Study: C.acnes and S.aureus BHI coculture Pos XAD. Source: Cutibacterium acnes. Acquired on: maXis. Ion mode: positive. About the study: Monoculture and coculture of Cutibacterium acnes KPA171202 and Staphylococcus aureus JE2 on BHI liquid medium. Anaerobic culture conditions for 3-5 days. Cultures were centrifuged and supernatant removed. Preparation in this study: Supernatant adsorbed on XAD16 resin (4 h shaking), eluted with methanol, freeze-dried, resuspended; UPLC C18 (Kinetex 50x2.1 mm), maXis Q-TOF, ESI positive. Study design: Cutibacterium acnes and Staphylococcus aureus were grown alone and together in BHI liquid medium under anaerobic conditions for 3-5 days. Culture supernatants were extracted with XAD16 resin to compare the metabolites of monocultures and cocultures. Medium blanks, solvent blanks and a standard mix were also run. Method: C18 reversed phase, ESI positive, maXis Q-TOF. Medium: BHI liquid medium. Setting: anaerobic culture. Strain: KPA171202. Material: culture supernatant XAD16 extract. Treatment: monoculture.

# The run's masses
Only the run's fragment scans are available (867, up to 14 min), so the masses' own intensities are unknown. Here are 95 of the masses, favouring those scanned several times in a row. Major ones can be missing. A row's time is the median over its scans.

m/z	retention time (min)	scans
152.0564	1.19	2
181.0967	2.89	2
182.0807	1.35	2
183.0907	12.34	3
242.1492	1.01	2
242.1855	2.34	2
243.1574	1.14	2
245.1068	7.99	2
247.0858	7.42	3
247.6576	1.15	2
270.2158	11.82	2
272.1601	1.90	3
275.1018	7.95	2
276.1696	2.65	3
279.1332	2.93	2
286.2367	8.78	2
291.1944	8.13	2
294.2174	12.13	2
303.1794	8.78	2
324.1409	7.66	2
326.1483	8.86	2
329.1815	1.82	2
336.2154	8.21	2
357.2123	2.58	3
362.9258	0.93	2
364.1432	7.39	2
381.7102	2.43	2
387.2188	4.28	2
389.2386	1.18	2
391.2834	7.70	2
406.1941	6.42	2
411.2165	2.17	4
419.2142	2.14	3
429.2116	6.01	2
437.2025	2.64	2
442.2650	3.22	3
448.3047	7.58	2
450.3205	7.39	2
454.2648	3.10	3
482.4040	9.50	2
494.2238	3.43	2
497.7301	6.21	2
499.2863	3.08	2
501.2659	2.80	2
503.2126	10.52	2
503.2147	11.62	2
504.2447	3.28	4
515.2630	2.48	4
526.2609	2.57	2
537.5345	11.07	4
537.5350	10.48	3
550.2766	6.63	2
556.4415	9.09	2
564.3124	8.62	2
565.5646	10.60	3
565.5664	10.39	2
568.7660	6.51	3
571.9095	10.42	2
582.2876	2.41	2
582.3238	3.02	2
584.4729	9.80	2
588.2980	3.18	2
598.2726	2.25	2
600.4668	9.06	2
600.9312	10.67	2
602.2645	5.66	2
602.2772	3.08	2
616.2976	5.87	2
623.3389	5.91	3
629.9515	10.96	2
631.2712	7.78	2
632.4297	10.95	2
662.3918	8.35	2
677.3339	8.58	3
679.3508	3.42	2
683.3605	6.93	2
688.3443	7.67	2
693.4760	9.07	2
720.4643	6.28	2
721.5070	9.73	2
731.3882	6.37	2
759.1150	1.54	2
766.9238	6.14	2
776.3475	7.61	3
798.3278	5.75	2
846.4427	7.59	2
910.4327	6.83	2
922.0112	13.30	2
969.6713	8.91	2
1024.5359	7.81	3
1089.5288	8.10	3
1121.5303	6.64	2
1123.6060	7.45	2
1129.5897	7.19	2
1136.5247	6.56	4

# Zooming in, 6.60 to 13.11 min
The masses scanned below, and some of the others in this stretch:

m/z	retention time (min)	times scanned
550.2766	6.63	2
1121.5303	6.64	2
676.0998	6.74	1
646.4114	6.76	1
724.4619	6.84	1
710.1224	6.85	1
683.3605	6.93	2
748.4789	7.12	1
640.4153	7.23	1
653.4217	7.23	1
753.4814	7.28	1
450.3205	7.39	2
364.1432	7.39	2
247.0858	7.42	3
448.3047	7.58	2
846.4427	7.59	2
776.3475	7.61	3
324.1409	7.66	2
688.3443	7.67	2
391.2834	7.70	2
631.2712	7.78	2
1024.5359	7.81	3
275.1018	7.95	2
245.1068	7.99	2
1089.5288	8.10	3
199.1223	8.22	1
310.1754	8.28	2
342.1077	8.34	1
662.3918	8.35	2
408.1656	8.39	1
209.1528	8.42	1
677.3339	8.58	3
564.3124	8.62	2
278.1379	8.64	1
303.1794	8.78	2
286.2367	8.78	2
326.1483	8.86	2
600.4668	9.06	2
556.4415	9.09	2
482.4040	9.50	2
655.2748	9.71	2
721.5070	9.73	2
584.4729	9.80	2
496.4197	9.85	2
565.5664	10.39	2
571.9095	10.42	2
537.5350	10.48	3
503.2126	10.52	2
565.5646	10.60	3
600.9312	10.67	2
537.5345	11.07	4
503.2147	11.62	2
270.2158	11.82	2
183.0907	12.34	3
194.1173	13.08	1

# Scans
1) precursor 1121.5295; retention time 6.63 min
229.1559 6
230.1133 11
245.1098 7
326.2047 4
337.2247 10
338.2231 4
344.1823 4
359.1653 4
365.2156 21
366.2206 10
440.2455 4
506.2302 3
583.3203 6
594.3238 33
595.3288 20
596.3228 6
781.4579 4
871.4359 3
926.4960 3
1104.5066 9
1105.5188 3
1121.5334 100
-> Mass differences fit NH3 to 1104.5066.

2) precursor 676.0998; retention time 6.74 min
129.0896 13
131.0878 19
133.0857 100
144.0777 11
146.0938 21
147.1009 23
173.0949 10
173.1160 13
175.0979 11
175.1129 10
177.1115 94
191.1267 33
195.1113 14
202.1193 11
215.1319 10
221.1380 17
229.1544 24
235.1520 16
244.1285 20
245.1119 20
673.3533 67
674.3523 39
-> Fragments with one fitting formula: 133.0857 C6H13O3+. Often a marker: 133.0857 (polyethylene glycol unit); isomers are possible.

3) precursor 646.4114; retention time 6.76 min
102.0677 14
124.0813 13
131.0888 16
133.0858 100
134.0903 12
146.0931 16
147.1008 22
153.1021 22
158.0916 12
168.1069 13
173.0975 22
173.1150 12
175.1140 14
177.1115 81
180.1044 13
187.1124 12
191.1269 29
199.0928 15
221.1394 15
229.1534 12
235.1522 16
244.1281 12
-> Fragments with one fitting formula: 158.0916 C6H12N3O2+, 153.1021 C8H13N2O+, 133.0858 C6H13O3+. Often a marker: 133.0858 (polyethylene glycol unit); isomers are possible.

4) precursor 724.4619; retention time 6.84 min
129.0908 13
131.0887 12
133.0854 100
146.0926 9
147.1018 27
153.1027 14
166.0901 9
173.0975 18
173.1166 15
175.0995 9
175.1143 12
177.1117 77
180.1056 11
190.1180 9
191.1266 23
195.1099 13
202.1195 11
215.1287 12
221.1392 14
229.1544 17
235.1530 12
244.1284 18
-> Fragments with one fitting formula: 153.1027 C8H13N2O+, 147.1018 C7H15O3+.

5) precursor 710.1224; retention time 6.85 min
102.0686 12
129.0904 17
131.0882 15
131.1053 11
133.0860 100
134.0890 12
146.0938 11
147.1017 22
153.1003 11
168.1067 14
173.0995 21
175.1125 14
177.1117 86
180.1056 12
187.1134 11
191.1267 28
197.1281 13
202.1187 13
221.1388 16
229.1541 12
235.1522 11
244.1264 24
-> Fragments with one fitting formula: 147.1017 C7H15O3+, 133.0860 C6H13O3+. Often a marker: 133.0860 (polyethylene glycol unit); isomers are possible.

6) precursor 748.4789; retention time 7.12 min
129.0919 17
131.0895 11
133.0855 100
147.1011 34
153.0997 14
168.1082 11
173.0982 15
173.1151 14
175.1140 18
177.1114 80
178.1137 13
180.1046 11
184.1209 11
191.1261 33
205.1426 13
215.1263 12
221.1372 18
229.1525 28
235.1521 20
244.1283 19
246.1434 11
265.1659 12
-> Not annotated.

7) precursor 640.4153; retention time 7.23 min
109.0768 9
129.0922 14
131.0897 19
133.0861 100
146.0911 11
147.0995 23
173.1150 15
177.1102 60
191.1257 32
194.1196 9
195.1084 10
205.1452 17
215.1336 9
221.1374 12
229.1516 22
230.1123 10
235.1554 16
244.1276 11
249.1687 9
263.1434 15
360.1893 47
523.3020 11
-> Fragments with one fitting formula: 146.0911 C5H12N3O2+, 133.0861 C6H13O3+. Often a marker: 133.0861 (polyethylene glycol unit); isomers are possible.

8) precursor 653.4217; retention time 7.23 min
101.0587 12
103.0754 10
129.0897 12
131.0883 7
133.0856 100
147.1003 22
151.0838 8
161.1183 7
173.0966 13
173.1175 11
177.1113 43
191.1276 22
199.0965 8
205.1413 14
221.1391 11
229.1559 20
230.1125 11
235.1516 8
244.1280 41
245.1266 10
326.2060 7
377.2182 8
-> Fragments with one fitting formula: 173.1175 C9H17O3+, 103.0754 C5H11O2+.

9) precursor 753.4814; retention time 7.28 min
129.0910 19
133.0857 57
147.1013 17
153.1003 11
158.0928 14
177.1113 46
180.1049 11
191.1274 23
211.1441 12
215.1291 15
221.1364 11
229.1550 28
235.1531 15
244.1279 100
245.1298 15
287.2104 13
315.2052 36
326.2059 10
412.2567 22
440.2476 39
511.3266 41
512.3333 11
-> Fragments with one fitting formula: 129.0910 C7H13O2+.

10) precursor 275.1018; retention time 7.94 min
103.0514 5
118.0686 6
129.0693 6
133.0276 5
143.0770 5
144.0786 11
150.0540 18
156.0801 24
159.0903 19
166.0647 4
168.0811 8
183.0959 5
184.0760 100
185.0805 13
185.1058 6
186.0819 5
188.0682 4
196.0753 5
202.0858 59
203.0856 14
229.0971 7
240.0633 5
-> Formula C14H14N2O4 ([M+H]+), rings plus double bonds: 9. No structure assigned.
Fragment ions: m/z 129.0693 C10H9+ | m/z 133.0276 C8H5O2+ | m/z 150.0540 C8H8NO2+ | m/z 156.0801 C11H10N+ | m/z 159.0903 C10H11N2+ | m/z 166.0647 C12H8N+ | m/z 168.0811 C12H10N+ | m/z 184.0760 C12H10NO+ | m/z 185.1058 C12H13N2+ | m/z 196.0753 C13H10NO+ | m/z 202.0858 C12H12NO2+ | m/z 229.0971 C13H13N2O2+

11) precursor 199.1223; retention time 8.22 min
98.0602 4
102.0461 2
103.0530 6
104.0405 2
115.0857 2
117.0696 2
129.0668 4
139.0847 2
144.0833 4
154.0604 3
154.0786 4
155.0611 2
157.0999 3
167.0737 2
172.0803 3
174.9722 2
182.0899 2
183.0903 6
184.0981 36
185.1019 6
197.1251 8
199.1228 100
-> Ion C13H15N2+, likely [M+H]+ of C13H14N2; structure open. Estimated probability 0.93.
Fragment ions: m/z 103.0530 C8H7+ | m/z 117.0696 C9H9+ | m/z 157.0999 C12H13+ | m/z 183.0903 C12H11N2+ | m/z 184.0981 C12H12N2+• | m/z 199.1228 precursor
Chance of each structure for C13H14N2 [M+H]+: CN(C)c1ccc(-c2ccncc2)cc1, p=0.11 | none of these, p=0.89

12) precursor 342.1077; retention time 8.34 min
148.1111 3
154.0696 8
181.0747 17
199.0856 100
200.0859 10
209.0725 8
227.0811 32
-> Ion C17H16N3O5+, likely [M+H]+ of C17H15N3O5; structure open. Estimated probability 0.96.
Fragment ions: m/z 181.0747 C12H9N2+ | m/z 199.0856 C12H11N2O+ | m/z 227.0811 C13H11N2O2+
Chance of each structure for C17H15N3O5 [M+H]+: Cc1nc(C(=O)NC(CC(=O)O)C(=O)O)cc2c1[nH]c1ccccc12 (in silico), p=0.22 | none of these, p=0.78

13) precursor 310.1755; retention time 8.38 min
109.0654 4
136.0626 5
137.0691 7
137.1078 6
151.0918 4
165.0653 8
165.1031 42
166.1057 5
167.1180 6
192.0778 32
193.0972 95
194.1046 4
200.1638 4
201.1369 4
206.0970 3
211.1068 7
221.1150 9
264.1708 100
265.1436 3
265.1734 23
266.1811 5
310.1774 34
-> Ion C15H24N3O4+, likely [M+H]+ of C15H23N3O4; structure open. Estimated probability 0.97. Class: Carboxylic acids and derivatives.
Fragment ions: m/z 137.1078 C8H13N2+ | m/z 165.0653 C8H9N2O2+ | m/z 167.1180 C9H15N2O+ | m/z 192.0778 C11H12O3+• | m/z 193.0972 C10H13N2O2+ | m/z 200.1638 C11H22NO2+ | m/z 201.1369 C13H17N2+ | m/z 211.1068 C10H15N2O3+ | m/z 264.1708 C14H22N3O2+ | m/z 310.1774 precursor

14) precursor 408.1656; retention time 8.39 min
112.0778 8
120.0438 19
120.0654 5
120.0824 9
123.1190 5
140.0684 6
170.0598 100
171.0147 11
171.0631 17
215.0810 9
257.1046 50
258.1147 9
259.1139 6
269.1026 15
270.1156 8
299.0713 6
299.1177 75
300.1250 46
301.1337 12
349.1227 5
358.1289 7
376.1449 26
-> Fragments with one fitting formula: 120.0654 C4H10NO3+.

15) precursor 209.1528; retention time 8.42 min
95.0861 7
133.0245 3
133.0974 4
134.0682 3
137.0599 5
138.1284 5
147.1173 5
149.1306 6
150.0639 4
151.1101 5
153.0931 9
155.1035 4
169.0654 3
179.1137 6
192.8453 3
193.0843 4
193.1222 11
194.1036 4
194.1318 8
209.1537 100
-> Tentative composition C13H21O2+.

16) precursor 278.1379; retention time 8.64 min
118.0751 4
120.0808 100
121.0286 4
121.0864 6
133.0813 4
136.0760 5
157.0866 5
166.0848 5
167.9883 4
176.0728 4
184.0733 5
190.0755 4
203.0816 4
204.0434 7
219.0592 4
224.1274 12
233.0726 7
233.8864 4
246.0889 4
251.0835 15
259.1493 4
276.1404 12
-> Ion C15H20NO4+, likely [M+H]+ of C15H19NO4; structure open. Estimated probability 0.93. Class: Carboxylic acids and derivatives.
Fragment ions: m/z 120.0808 C8H10N+ | m/z 136.0760 C8H10NO+ | m/z 166.0848 C9H12NO2+ | m/z 224.1274 C12H18NO3+

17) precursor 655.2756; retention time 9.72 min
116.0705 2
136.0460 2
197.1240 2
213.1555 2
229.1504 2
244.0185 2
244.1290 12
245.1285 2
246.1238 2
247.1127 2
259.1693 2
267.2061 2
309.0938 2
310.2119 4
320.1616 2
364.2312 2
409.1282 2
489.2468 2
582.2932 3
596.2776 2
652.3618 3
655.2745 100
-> Fragments with one fitting formula: 116.0705 C5H10NO2+.

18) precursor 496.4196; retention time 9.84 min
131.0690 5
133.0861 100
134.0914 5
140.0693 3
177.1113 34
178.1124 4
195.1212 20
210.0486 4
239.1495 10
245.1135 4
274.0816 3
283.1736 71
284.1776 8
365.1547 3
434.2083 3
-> Ion C26H58NO7+, likely [M+NH4]+ of C26H54O7; structure open. Estimated probability 0.91. Class: Organooxygen compounds.
Fragment ions: m/z 131.0690 C6H11O3+ | m/z 195.1212 C8H19O5+ | m/z 239.1495 C10H23O6+ | m/z 283.1736 C12H27O7+
Chance of each structure for C26H54O7 [M+NH4]+: 3,6,9,12,15,18-Hexaoxadotriacontan-1-ol, CCCCCCCCCCCCCCOCCOCCOCCOCCOCCOCCO, p=0.43 | CCCCCCCCCCCCC(C)OCCOCCOCCOCCOCCOCCO (in silico), p=0.07 | none of these, p=0.50

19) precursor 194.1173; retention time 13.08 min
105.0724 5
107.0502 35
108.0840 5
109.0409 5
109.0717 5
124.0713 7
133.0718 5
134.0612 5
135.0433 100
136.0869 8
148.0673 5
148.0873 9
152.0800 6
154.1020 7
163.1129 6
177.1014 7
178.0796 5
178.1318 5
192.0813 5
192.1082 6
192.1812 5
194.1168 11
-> Composition C11H16NO2+; not identified further. Estimated probability 1.00.
Fragment ions: m/z 135.0433 C8H7O2+ | m/z 194.1168 precursor

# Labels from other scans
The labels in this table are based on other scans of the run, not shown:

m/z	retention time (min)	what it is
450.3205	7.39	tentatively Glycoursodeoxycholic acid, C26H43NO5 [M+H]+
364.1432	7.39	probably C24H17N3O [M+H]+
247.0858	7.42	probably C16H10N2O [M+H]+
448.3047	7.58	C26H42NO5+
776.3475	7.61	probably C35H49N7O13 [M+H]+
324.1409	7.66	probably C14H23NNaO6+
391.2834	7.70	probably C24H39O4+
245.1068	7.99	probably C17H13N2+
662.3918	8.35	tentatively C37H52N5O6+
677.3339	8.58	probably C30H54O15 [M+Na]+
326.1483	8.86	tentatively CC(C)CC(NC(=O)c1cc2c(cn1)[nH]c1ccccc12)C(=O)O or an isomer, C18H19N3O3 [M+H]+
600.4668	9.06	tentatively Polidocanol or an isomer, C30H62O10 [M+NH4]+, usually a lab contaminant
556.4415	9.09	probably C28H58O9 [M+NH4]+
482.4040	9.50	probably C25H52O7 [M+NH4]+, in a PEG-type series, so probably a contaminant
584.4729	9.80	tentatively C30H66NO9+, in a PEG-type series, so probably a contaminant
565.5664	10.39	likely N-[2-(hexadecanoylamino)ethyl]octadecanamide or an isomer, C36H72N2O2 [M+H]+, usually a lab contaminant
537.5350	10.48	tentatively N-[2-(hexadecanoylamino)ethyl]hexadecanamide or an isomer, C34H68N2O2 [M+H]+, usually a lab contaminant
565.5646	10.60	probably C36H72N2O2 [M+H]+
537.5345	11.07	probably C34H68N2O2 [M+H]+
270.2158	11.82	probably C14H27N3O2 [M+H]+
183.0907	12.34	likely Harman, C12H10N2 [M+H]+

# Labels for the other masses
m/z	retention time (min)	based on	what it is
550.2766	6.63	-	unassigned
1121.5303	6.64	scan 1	unassigned
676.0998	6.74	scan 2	unassigned
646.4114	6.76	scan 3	unassigned
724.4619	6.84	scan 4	unassigned
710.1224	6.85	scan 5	unassigned
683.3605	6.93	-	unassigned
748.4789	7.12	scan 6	unassigned
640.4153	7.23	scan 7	unassigned
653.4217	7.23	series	likely an ethoxylated polymer, one of a series 44.026 Da apart in neutral mass
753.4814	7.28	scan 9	unassigned
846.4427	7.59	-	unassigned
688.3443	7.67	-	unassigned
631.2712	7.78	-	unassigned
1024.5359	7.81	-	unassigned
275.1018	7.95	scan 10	probably C14H14N2O4 [M+H]+
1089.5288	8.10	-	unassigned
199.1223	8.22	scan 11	probably C13H14N2 [M+H]+
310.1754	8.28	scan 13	probably C15H23N3O4 [M+H]+
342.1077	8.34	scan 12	probably C17H15N3O5 [M+H]+
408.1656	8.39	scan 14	unassigned
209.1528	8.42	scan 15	tentatively C13H21O2+
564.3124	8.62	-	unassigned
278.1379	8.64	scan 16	probably C15H19NO4 [M+H]+
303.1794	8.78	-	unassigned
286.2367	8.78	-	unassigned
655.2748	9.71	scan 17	unassigned
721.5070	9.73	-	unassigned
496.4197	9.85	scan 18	probably C26H54O7 [M+NH4]+, in a PEG-type series, so probably a contaminant
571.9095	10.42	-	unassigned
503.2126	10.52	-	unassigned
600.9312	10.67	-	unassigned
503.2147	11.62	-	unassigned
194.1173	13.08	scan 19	C11H16NO2+